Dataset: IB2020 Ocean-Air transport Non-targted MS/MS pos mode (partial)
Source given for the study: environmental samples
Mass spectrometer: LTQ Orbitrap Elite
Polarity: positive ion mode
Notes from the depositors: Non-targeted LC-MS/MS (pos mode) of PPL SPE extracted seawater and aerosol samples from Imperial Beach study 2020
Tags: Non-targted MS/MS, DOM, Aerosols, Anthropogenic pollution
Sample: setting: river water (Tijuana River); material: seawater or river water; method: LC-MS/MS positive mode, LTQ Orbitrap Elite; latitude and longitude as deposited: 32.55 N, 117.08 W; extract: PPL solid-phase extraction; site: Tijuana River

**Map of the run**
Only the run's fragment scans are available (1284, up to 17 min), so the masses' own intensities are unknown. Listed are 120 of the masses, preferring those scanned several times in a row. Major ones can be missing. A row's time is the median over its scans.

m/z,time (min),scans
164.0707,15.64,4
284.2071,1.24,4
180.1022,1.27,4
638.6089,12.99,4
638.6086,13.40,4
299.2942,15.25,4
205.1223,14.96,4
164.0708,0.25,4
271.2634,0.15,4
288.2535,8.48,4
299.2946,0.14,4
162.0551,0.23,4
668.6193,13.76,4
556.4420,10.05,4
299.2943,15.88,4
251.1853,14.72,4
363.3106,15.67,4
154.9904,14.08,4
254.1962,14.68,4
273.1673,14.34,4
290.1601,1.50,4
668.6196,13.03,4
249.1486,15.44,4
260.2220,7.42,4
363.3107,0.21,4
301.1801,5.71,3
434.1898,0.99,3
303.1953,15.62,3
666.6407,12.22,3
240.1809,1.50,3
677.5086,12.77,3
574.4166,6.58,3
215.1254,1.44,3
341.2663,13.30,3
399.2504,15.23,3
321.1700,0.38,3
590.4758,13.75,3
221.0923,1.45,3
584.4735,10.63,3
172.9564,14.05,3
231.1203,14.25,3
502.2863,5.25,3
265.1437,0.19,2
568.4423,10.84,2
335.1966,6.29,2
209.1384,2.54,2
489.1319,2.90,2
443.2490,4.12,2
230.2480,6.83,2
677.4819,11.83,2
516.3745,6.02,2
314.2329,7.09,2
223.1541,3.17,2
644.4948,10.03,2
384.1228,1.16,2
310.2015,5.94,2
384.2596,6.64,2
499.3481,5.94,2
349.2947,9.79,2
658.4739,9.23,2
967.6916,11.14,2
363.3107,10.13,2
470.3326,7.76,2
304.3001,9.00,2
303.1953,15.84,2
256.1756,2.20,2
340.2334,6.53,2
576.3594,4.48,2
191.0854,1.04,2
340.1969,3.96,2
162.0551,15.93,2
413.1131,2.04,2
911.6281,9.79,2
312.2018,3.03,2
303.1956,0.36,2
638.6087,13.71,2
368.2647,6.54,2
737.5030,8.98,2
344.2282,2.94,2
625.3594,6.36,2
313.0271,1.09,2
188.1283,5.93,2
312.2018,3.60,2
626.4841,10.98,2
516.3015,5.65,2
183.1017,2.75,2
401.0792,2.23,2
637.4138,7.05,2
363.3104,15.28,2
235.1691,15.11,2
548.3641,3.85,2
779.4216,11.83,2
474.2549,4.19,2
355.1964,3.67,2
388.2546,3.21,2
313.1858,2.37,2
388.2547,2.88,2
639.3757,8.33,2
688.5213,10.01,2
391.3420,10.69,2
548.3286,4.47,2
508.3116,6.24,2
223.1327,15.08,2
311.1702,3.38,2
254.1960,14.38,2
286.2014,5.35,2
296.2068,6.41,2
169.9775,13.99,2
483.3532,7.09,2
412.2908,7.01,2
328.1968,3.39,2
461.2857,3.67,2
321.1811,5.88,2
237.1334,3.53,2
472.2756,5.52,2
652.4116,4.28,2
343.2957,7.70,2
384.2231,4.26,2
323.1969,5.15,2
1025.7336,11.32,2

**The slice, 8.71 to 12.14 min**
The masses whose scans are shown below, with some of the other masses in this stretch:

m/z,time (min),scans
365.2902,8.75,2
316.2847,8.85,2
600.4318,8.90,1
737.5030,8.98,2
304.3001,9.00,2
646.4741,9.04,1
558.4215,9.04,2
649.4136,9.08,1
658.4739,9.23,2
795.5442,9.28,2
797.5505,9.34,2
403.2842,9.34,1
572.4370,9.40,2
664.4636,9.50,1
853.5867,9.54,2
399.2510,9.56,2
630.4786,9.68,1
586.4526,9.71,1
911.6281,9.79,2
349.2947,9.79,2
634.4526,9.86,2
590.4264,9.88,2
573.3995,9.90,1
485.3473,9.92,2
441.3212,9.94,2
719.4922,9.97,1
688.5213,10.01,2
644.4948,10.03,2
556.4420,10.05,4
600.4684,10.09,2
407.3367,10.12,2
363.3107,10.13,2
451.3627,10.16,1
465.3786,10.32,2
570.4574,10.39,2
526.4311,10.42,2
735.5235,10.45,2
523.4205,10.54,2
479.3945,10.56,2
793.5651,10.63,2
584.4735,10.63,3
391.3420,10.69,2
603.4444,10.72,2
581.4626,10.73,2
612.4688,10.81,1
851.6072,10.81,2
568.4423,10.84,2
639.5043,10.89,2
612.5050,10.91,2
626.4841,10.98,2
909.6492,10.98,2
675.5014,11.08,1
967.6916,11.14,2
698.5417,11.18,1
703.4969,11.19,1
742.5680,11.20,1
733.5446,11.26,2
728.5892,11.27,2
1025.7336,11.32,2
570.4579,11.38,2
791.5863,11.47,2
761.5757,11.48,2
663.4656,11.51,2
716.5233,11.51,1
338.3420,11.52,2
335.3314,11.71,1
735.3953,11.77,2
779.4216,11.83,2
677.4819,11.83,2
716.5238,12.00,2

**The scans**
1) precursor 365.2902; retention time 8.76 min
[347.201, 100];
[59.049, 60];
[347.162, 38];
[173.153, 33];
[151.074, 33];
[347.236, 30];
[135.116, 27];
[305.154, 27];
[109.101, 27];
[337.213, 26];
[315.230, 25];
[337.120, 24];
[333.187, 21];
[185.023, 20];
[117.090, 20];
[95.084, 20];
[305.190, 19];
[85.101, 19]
Composition C19H41O6+; not identified further. This scan alone may not settle the call.

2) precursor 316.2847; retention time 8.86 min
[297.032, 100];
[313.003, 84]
Composition C18H38NO3+; not identified further. This scan alone may not settle the call.

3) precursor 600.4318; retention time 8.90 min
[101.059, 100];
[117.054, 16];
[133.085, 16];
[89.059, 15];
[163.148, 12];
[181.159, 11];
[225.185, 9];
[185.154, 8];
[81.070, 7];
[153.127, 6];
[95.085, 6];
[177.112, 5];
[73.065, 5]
Likely formula C29H58O11 ([M+NH4]+, ion C29H62NO11+).
Peaks: 185.154 C11H21O2+; 181.159 C12H21O+; 177.112 C8H17O4+; 163.148 C12H19+; 153.127 C10H17O+; 133.085 C6H13O3+; 117.054 C5H9O3+; 101.059 C5H9O2+; 95.085 C7H11+; 89.059 C4H9O2+; 81.070 C6H9+; 73.065 C4H9O+
Chance of each structure for C29H58O11 [M+NH4]+: COC(=O)CCCCCCCCCCCOCCOCCOCCOCCOCCOCCOCCOCCO (in silico), p=13%; not listed, p=87%

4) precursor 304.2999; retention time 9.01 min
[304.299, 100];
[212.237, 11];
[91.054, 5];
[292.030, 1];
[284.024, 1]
Composition C21H38N+; not identified further.
Peaks: 304.299 precursor; 212.237 C14H30N+; 91.054 C7H7+

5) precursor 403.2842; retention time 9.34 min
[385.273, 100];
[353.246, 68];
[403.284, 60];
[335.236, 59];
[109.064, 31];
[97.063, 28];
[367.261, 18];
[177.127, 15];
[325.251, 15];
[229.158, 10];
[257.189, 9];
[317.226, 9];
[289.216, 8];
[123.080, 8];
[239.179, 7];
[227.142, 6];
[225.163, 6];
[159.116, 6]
Composition C25H39O4+; not identified further.
Peaks: 403.284 precursor; 385.273 C25H37O3+; 367.261 C25H35O2+; 353.246 C24H33O2+; 335.236 C24H31O+; 325.251 C23H33O+; 317.226 C24H29+; 289.216 C19H29O2+; 257.189 C18H25O+; 239.179 C18H23+; 229.158 C16H21O+; 227.142 C16H19O+; 225.163 C17H21+; 177.127 C12H17O+; 159.116 C12H15+; 123.080 C8H11O+; 109.064 C7H9O+

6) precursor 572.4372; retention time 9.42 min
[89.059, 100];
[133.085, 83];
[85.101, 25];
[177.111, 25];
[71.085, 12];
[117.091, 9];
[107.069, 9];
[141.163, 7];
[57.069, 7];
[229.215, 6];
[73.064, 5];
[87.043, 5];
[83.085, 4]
[M+NH4]+ of C28H58O10; a weak lead is CCCCCCCCCCOCCOCCOCCOCCOCCOCCOCCOCCOCCO or something close to it. Likely class: Organooxygen compounds.
Peaks: 229.215 C14H29O2+; 177.111 C8H17O4+; 141.163 C10H21+; 133.085 C6H13O3+; 117.091 C6H13O2+; 107.069 C4H11O3+; 89.059 C4H9O2+; 87.043 C4H7O2+; 85.101 C6H13+; 83.085 C6H11+; 73.064 C4H9O+; 71.085 C5H11+; 57.069 C4H9+

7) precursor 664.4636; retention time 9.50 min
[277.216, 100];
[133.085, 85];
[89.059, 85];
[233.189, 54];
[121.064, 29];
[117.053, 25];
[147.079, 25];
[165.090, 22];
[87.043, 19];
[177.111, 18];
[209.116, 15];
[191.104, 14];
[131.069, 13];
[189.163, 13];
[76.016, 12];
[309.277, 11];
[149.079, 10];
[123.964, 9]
Likely formula C34H62O11 ([M+NH4]+, ion C34H66NO11+).
Peaks: 309.277 C20H37O2+; 277.216 C18H29O2+; 233.189 C16H25O+; 209.116 C12H17O3+; 189.163 C14H21+; 177.111 C8H17O4+; 165.090 C10H13O2+; 147.079 C10H11O+; 133.085 C6H13O3+; 131.069 C6H11O3+; 121.064 C8H9O+; 117.053 C5H9O3+; 89.059 C4H9O2+; 87.043 C4H7O2+
Chance of each structure for C34H62O11 [M+NH4]+: Oxtoxynol-10, CC(C)(C)CC(C)(C)c1ccc(OCCOCCOCCOCCOCCOCCOCCOCCOCCOCCO)cc1, p=53%; CCCCCCCCc1ccc(OCCOCCOCCOCCOCCOCCOCCOCCOCCOCCO)cc1, p=8%; not listed, p=39%

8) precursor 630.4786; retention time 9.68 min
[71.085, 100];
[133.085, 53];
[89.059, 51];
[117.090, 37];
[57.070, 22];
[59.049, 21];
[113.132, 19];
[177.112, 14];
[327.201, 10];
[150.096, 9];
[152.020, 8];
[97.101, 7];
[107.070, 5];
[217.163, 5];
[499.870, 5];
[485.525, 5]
Likely formula C31H64O11 ([M+NH4]+, ion C31H68NO11+). Likely class: Organooxygen compounds.
Peaks: 177.112 C8H17O4+; 133.085 C6H13O3+; 117.090 C6H13O2+; 113.132 C8H17+; 107.070 C4H11O3+; 97.101 C7H13+; 89.059 C4H9O2+; 71.085 C5H11+; 59.049 C3H7O+; 57.070 C4H9+
Chance of each structure for C31H64O11 [M+NH4]+: CCCCCCCCOCC(C)OCC(C)OCC(C)OCCOCCOCCOCCOCCOCCOCCO (in silico), p=14%; CCCCC(CC)COCC(C)OCC(C)OCC(C)OCCOCCOCCOCCOCCOCCOCCO (in silico), p=5%; CCCCCCCCCCCOCCOCCOCCOCCOCCOCCOCCOCCOCCOCCO, p=4%; not listed, p=77%

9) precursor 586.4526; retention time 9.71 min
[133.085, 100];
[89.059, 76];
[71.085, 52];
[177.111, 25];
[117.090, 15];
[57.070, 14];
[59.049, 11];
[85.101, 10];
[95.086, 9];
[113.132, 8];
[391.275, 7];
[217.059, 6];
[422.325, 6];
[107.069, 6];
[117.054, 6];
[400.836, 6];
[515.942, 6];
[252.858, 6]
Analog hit: Polidocanol | CCCCCCCCCCCCOCCOCCOCCOCCOCCOCCOCCOCCOCCO | [M+NH4]+ | delta -14.0157 | -CH2. Ion C29H64NO10+, neutral C29H60O10. The link is tentative.
Peaks: 177.111 C8H17O4+; 133.085 C6H13O3+; 117.090 C6H13O2+; 117.054 C5H9O3+; 113.132 C8H17+; 107.069 C4H11O3+; 89.059 C4H9O2+; 85.101 C6H13+; 71.085 C5H11+; 59.049 C3H7O+; 57.070 C4H9+

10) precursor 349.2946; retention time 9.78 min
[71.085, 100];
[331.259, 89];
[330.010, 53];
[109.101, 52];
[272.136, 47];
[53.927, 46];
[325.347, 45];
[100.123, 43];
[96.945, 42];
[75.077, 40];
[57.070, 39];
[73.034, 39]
Composition C19H41O5+; not identified further. This scan alone may not settle the call.

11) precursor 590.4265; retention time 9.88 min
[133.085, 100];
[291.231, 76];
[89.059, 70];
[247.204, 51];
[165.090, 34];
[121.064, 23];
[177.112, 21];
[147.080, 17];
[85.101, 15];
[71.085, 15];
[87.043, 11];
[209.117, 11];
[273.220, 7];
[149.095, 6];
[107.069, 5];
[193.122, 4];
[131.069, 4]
[M+NH4]+ of C31H56O9; a weak lead is CCCCCCCCCc1ccc(OCCOCCOCCOCCOCCOCCOCCOCCO)cc1 or something close to it.
Peaks: 291.231 C19H31O2+; 273.220 C19H29O+; 247.204 C17H27O+; 209.117 C12H17O3+; 193.122 C12H17O2+; 165.090 C10H13O2+; 149.095 C10H13O+; 147.080 C10H11O+; 131.069 C6H11O3+; 121.064 C8H9O+; 107.069 C4H11O3+; 87.043 C4H7O2+; 85.101 C6H13+; 71.085 C5H11+
Chance of each structure for C31H56O9 [M+NH4]+: CCCCCCCCCc1ccc(OCCOCCOCCOCCOCCOCCOCCOCCO)cc1, p=30%; CCCCCCC(C)(C)c1ccc(OCCOCCOCCOCCOCCOCCOCCOCCO)cc1, p=20%; not listed, p=50%

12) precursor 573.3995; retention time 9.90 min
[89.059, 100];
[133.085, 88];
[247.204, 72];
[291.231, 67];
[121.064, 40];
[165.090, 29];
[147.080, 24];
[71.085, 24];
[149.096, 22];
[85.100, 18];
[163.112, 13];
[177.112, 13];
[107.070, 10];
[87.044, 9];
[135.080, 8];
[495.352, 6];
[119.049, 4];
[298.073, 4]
Comes out with scan 11, and together they fit one molecule, C31H56O9, as [M+NH4]+ there and [M+H]+ here. [M+H]+ of C31H56O9; a weak lead is CCCCCCCCCc1ccc(OCCOCCOCCOCCOCCOCCOCCOCCO)cc1 or something close to it.
Peaks: 495.352 C25H51O9+; 291.231 C19H31O2+; 247.204 C17H27O+; 165.090 C10H13O2+; 163.112 C11H15O+; 149.096 C10H13O+; 147.080 C10H11O+; 135.080 C9H11O+; 121.064 C8H9O+; 119.049 C8H7O+; 107.070 C4H11O3+; 87.044 C4H7O2+; 85.100 C6H13+; 71.085 C5H11+
Chance of each structure for C31H56O9 [M+H]+: CCCCCCCCCc1ccc(OCCOCCOCCOCCOCCOCCOCCOCCO)cc1, p=25%; CCCCCCC(C)(C)c1ccc(OCCOCCOCCOCCOCCOCCOCCOCCO)cc1, p=6%; CCC(C)CCC(CC)c1ccc(OCCOCCOCCOCCOCCOCCOCCOCCO)cc1, p=3%; not listed, p=66%

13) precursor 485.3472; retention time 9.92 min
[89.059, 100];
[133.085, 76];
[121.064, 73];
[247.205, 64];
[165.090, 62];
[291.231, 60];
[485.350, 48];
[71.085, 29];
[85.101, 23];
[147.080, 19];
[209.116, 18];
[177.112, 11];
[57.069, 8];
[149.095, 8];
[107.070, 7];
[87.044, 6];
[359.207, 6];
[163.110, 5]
[M+H]+ of C27H48O7; a weak lead is CCCCCCCCCc1ccc(OCCOCCOCCOCCOCCOCCO)cc1 or something close to it.
Peaks: 485.350 precursor; 291.231 C19H31O2+; 247.205 C17H27O+; 209.116 C12H17O3+; 165.090 C10H13O2+; 163.110 C11H15O+; 149.095 C10H13O+; 147.080 C10H11O+; 121.064 C8H9O+; 107.070 C4H11O3+; 87.044 C4H7O2+; 85.101 C6H13+; 71.085 C5H11+; 57.069 C4H9+
Chance of each structure for C27H48O7 [M+H]+: CCCCCCCCCc1ccc(OCCOCCOCCOCCOCCOCCO)cc1, p=12%; CCCCCCC(C)(C)c1ccc(OCCOCCOCCOCCOCCOCCO)cc1, p=12%; not listed, p=76%

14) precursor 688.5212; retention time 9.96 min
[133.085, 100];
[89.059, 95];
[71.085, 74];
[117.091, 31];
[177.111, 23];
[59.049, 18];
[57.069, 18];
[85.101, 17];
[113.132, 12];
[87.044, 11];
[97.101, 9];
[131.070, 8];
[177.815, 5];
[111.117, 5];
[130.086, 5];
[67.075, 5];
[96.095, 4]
[M+NH4]+ of C34H70O12; a weak lead is CCCCCCCCCCCCOCCOCCOCCOCCOCCOCCOCCOCCOCCOCCOCCO or something close to it.
Peaks: 177.111 C8H17O4+; 133.085 C6H13O3+; 131.070 C6H11O3+; 117.091 C6H13O2+; 113.132 C8H17+; 111.117 C8H15+; 97.101 C7H13+; 89.059 C4H9O2+; 87.044 C4H7O2+; 85.101 C6H13+; 71.085 C5H11+; 59.049 C3H7O+; 57.069 C4H9+

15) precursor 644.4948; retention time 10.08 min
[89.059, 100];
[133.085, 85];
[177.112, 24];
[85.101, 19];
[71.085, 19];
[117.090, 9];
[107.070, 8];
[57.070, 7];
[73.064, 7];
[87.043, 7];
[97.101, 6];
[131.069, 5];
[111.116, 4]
[M+NH4]+ of C32H66O11; a weak lead is CCCCCCCCCCCCOCCOCCOCCOCCOCCOCCOCCOCCOCCOCCO or something close to it.
Peaks: 177.112 C8H17O4+; 133.085 C6H13O3+; 131.069 C6H11O3+; 117.090 C6H13O2+; 111.116 C8H15+; 107.070 C4H11O3+; 97.101 C7H13+; 89.059 C4H9O2+; 87.043 C4H7O2+; 85.101 C6H13+; 73.064 C4H9O+; 71.085 C5H11+; 57.070 C4H9+

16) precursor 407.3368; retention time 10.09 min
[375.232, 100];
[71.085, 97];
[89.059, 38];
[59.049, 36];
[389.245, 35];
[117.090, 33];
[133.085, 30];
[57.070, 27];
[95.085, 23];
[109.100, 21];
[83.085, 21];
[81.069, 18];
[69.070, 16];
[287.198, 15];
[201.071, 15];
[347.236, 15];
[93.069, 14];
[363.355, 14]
Best ion formula, uncertain: C22H47O6+.
Peaks: 117.090 C6H13O2+; 109.100 C8H13+; 95.085 C7H11+; 93.069 C7H9+; 83.085 C6H11+; 81.069 C6H9+; 71.085 C5H11+; 69.070 C5H9+; 59.049 C3H7O+; 57.070 C4H9+

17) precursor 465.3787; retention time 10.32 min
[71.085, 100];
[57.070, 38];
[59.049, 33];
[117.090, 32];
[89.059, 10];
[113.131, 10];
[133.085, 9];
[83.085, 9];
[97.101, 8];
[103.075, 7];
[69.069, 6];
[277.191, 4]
Likely formula C25H52O7 ([M+H]+, ion C25H53O7+).
Peaks: 117.090 C6H13O2+; 113.131 C8H17+; 103.075 C5H11O2+; 97.101 C7H13+; 83.085 C6H11+; 71.085 C5H11+; 69.069 C5H9+; 59.049 C3H7O+; 57.070 C4H9+

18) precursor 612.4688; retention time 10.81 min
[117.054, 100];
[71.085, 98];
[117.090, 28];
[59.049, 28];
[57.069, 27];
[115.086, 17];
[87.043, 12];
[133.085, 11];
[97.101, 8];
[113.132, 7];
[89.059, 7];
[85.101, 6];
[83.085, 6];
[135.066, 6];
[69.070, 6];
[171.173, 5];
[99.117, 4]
Likely formula C31H62O10 ([M+NH4]+, ion C31H66NO10+).
Peaks: 171.173 C11H23O+; 133.085 C6H13O3+; 117.090 C6H13O2+; 117.054 C5H9O3+; 113.132 C8H17+; 99.117 C7H15+; 97.101 C7H13+; 89.059 C4H9O2+; 87.043 C4H7O2+; 85.101 C6H13+; 83.085 C6H11+; 71.085 C5H11+; 69.070 C5H9+; 59.049 C3H7O+; 57.069 C4H9+

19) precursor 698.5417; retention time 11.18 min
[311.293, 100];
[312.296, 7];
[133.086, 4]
[M+NH4]+ of C36H72O11; probably CCCCCCCCCCCCCCCCCC(=O)OCCOCCOCCOCCOCCOCCOCCOCCOCCO or a near isomer.
Peaks: 311.293 C20H39O2+; 133.086 C6H13O3+

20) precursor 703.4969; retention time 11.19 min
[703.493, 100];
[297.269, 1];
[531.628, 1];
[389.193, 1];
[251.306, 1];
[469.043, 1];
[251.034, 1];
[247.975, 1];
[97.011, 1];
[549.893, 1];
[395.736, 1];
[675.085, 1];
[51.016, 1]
Comes out with scan 19, and together they fit one molecule, C36H72O11, as [M+NH4]+ there and [M+Na]+ here. The ion is then C36H72NaO11+.

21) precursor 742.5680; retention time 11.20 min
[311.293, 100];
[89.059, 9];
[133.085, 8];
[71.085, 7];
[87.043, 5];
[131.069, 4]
Likely formula C38H76O12 ([M+NH4]+, ion C38H80NO12+). This scan alone may not settle the call.
Peaks: 311.293 C20H39O2+; 133.085 C6H13O3+; 131.069 C6H11O3+; 89.059 C4H9O2+; 87.043 C4H7O2+; 71.085 C5H11+
Chance of each structure for C38H76O12 [M+NH4]+: CCCCCCCCCCCCCCCCCC(=O)OCCOCCOCCOCCOCCOCCOCCOCCOCCOCCO, p=39%; not listed, p=61%

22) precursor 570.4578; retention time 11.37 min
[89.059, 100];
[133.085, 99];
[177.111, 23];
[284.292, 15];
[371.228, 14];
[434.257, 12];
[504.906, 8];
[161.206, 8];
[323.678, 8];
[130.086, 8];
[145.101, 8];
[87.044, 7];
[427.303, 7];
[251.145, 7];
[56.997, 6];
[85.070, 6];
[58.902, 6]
Likely formula C29H60O9 ([M+NH4]+, ion C29H64NO9+).
Peaks: 177.111 C8H17O4+; 145.101 C11H13+; 133.085 C6H13O3+; 89.059 C4H9O2+; 87.044 C4H7O2+; 56.997 C2HO2+
Chance of each structure for C29H60O9 [M+NH4]+: CCCCCCCCCCCC(C)OCCOCCOCCOCCOCCOCCOCCOCCO, p=26%; CCCCCCCCCCCCCOCCOCCOCCOCCOCCOCCOCCOCCO, p=14%; CCCCCCCCCCC(CC)OCCOCCOCCOCCOCCOCCOCCOCCO (in silico), p=4%; CCCCCCC(CCCCCC)OCCOCCOCCOCCOCCOCCOCCOCCO (in silico), p=3%; not listed, p=53%

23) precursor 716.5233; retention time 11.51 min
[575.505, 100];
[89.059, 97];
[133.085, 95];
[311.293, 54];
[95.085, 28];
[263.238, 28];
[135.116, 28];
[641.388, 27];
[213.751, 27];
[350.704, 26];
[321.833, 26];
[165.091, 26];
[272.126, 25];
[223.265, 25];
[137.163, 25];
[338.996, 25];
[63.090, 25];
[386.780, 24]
Best ion formula, uncertain: C39H75NO8P+.

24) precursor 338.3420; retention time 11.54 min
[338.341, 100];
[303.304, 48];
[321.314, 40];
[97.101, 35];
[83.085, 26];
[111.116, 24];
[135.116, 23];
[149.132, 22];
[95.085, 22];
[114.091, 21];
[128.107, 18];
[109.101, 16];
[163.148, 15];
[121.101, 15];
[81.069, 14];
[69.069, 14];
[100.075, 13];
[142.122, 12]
Lipid FA 22:1 amide (C22H43NO, [M+H]+), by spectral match.
Peaks: 338.341 precursor; 321.314 C22H41O+; 303.304 C22H39+; 163.148 C12H19+; 149.132 C11H17+; 142.122 C8H16NO+; 135.116 C10H15+; 128.107 C7H14NO+; 121.101 C9H13+; 114.091 C6H12NO+; 111.116 C8H15+; 109.101 C8H13+; 100.075 C5H10NO+; 97.101 C7H13+; 95.085 C7H11+; 83.085 C6H11+; 81.069 C6H9+; 69.069 C5H9+

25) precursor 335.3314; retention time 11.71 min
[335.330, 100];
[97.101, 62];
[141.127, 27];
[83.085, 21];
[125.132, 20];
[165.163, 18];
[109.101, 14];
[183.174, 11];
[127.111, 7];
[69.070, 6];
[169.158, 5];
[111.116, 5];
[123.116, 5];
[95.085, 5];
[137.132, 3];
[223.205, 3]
Composition C23H43O+; not identified further.
Peaks: 335.330 precursor; 223.205 C15H27O+; 183.174 C12H23O+; 169.158 C11H21O+; 165.163 C12H21+; 141.127 C9H17O+; 137.132 C10H17+; 127.111 C8H15O+; 125.132 C9H17+; 123.116 C9H15+; 111.116 C8H15+; 109.101 C8H13+; 97.101 C7H13+; 95.085 C7H11+; 83.085 C6H11+; 69.070 C5H9+

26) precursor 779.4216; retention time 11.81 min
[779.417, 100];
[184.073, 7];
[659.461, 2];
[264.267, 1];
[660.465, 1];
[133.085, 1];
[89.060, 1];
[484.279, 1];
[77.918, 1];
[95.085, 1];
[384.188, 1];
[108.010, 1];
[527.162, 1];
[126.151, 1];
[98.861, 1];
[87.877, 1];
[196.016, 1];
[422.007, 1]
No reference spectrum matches. No confident formula. By mass alone: 133.085 C6H13O3+, 95.085 C7H11+, 89.060 C4H9O2+.

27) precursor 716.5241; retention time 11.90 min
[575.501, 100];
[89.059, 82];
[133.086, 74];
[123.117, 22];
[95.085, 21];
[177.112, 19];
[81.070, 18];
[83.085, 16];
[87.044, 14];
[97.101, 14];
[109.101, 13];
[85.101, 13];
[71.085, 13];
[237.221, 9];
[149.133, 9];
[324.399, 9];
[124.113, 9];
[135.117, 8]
Composition C39H75NO8P+; not identified further. Likely class: Glycerophospholipids.
Peaks: 575.501 C37H67O4+; 149.133 C11H17+; 135.117 C10H15+; 123.117 C9H15+; 109.101 C8H13+; 97.101 C7H13+; 95.085 C7H11+; 87.044 C4H7O2+; 85.101 C6H13+; 83.085 C6H11+; 81.070 C6H9+; 71.085 C5H11+

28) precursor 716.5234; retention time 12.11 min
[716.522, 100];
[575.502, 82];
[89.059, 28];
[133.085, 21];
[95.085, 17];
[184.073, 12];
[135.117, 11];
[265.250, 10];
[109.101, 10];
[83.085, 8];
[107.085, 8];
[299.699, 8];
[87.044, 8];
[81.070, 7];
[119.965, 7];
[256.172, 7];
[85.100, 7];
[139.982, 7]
Composition C39H75NO8P+; not identified further. Likely class: Glycerophospholipids.
Peaks: 716.522 precursor; 575.502 C37H67O4+; 184.073 C5H15NO4P+; 135.117 C10H15+; 109.101 C8H13+; 107.085 C8H11+; 95.085 C7H11+; 87.044 C4H7O2+; 85.100 C6H13+; 83.085 C6H11+; 81.070 C6H9+

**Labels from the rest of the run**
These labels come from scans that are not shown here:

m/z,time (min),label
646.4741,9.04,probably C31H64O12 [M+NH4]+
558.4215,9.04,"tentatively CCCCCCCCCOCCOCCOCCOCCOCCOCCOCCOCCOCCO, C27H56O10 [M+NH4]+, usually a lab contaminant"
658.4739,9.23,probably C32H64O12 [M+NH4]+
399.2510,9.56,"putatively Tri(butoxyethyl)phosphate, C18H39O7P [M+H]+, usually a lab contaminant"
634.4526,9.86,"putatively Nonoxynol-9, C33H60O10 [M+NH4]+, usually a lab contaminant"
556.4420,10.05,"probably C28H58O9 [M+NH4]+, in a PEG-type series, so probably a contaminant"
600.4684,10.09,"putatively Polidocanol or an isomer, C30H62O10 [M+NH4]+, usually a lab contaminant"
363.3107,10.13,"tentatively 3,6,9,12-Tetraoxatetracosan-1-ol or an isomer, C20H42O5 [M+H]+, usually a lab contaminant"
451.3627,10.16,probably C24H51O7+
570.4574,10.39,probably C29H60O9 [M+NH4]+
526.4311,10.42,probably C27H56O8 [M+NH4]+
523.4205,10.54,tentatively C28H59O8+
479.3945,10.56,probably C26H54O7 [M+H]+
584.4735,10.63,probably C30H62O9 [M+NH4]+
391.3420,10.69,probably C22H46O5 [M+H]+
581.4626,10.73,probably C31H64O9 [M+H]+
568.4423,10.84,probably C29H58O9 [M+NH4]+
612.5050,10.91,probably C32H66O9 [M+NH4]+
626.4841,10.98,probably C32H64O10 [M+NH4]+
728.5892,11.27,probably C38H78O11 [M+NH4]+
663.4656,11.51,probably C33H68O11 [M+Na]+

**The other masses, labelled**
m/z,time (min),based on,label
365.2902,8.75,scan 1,probably C19H41O6+
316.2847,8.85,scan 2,probably C18H38NO3+
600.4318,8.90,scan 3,probably C29H58O11 [M+NH4]+
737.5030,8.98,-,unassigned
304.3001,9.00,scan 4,C21H38N+
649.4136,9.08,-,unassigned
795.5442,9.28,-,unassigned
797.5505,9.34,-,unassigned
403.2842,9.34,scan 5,C25H39O4+
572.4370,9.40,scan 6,"tentatively CCCCCCCCCCOCCOCCOCCOCCOCCOCCOCCOCCOCCO or an isomer, C28H58O10 [M+NH4]+, usually a lab contaminant"
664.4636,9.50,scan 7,probably C34H62O11 [M+NH4]+
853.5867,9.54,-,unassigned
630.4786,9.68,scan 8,probably C31H64O11 [M+NH4]+
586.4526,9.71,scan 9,probably C29H60O10 [M+NH4]+
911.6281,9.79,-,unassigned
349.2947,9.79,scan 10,probably C19H41O5+
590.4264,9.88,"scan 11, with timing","probably [M+NH4]+ of the molecule that gives 573.3995 (tentatively CCCCCCCCCc1ccc(OCCOCCOCCOCCOCCOCCOCCOCCO)cc1 or an isomer), usually a lab contaminant"
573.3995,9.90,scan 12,"tentatively CCCCCCCCCc1ccc(OCCOCCOCCOCCOCCOCCOCCOCCO)cc1 or an isomer, C31H56O9 [M+H]+, usually a lab contaminant"
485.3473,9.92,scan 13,"tentatively CCCCCCCCCc1ccc(OCCOCCOCCOCCOCCOCCO)cc1 or an isomer, C27H48O7 [M+H]+, usually a lab contaminant"
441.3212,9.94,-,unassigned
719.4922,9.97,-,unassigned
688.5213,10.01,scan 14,"tentatively CCCCCCCCCCCCOCCOCCOCCOCCOCCOCCOCCOCCOCCOCCOCCO or an isomer, C34H70O12 [M+NH4]+, usually a lab contaminant"
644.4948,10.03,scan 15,"tentatively CCCCCCCCCCCCOCCOCCOCCOCCOCCOCCOCCOCCOCCOCCO or an isomer, C32H66O11 [M+NH4]+, usually a lab contaminant"
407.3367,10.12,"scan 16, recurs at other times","tentatively C22H47O6+ (perhaps background, or a peak's tail)"
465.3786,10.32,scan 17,probably C25H52O7 [M+H]+
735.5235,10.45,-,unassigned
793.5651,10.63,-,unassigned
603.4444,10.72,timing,probably [M+Na]+ of the molecule that gives 581.4626 (C31H64O9)
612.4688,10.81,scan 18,probably C31H62O10 [M+NH4]+
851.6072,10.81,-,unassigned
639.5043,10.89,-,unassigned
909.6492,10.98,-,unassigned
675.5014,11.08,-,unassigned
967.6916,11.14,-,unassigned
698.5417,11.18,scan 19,"likely CCCCCCCCCCCCCCCCCC(=O)OCCOCCOCCOCCOCCOCCOCCOCCOCCO or an isomer, C36H72O11 [M+NH4]+, usually a lab contaminant"
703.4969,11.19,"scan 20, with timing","probably [M+Na]+ of the molecule that gives 698.5417 (C36H72O11), usually a lab contaminant"
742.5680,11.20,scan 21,probably C38H76O12 [M+NH4]+
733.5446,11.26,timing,probably [M+Na]+ of the molecule that gives 728.5892 (C38H78O11)
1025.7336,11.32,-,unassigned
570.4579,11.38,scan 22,probably C29H60O9 [M+NH4]+
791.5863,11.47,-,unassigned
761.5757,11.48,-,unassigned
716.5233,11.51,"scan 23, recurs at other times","tentatively C39H75NO8P+ (perhaps background, or a peak's tail)"
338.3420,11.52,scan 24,"putatively FA 22:1 amide, C22H43NO [M+H]+, usually a lab contaminant"
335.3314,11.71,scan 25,C23H43O+
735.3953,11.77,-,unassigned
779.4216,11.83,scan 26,unassigned
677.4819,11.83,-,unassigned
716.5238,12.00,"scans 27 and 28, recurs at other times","C39H75NO8P+ (perhaps background, or a peak's tail)"

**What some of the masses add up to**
- At 9.90 min, 2 masses probably come from one molecule, tentatively CCCCCCCCCc1ccc(OCCOCCOCCOCCOCCOCCOCCOCCO)cc1 or an isomer (C31H56O9), usually a lab contaminant: 573.3995 [M+H]+ and 590.4264 [M+NH4]+.
- At 10.73 min, 2 masses probably come from one molecule, C31H64O9: 581.4626 [M+H]+ and 603.4444 [M+Na]+.
- At 11.18 min, 2 masses probably come from one molecule, likely CCCCCCCCCCCCCCCCCC(=O)OCCOCCOCCOCCOCCOCCOCCOCCOCCO or an isomer (C36H72O11), usually a lab contaminant: 698.5417 [M+NH4]+ and 703.4969 [M+Na]+.
- At 11.27 min, 2 masses probably come from one molecule, C38H78O11: 728.5892 [M+NH4]+ and 733.5446 [M+Na]+.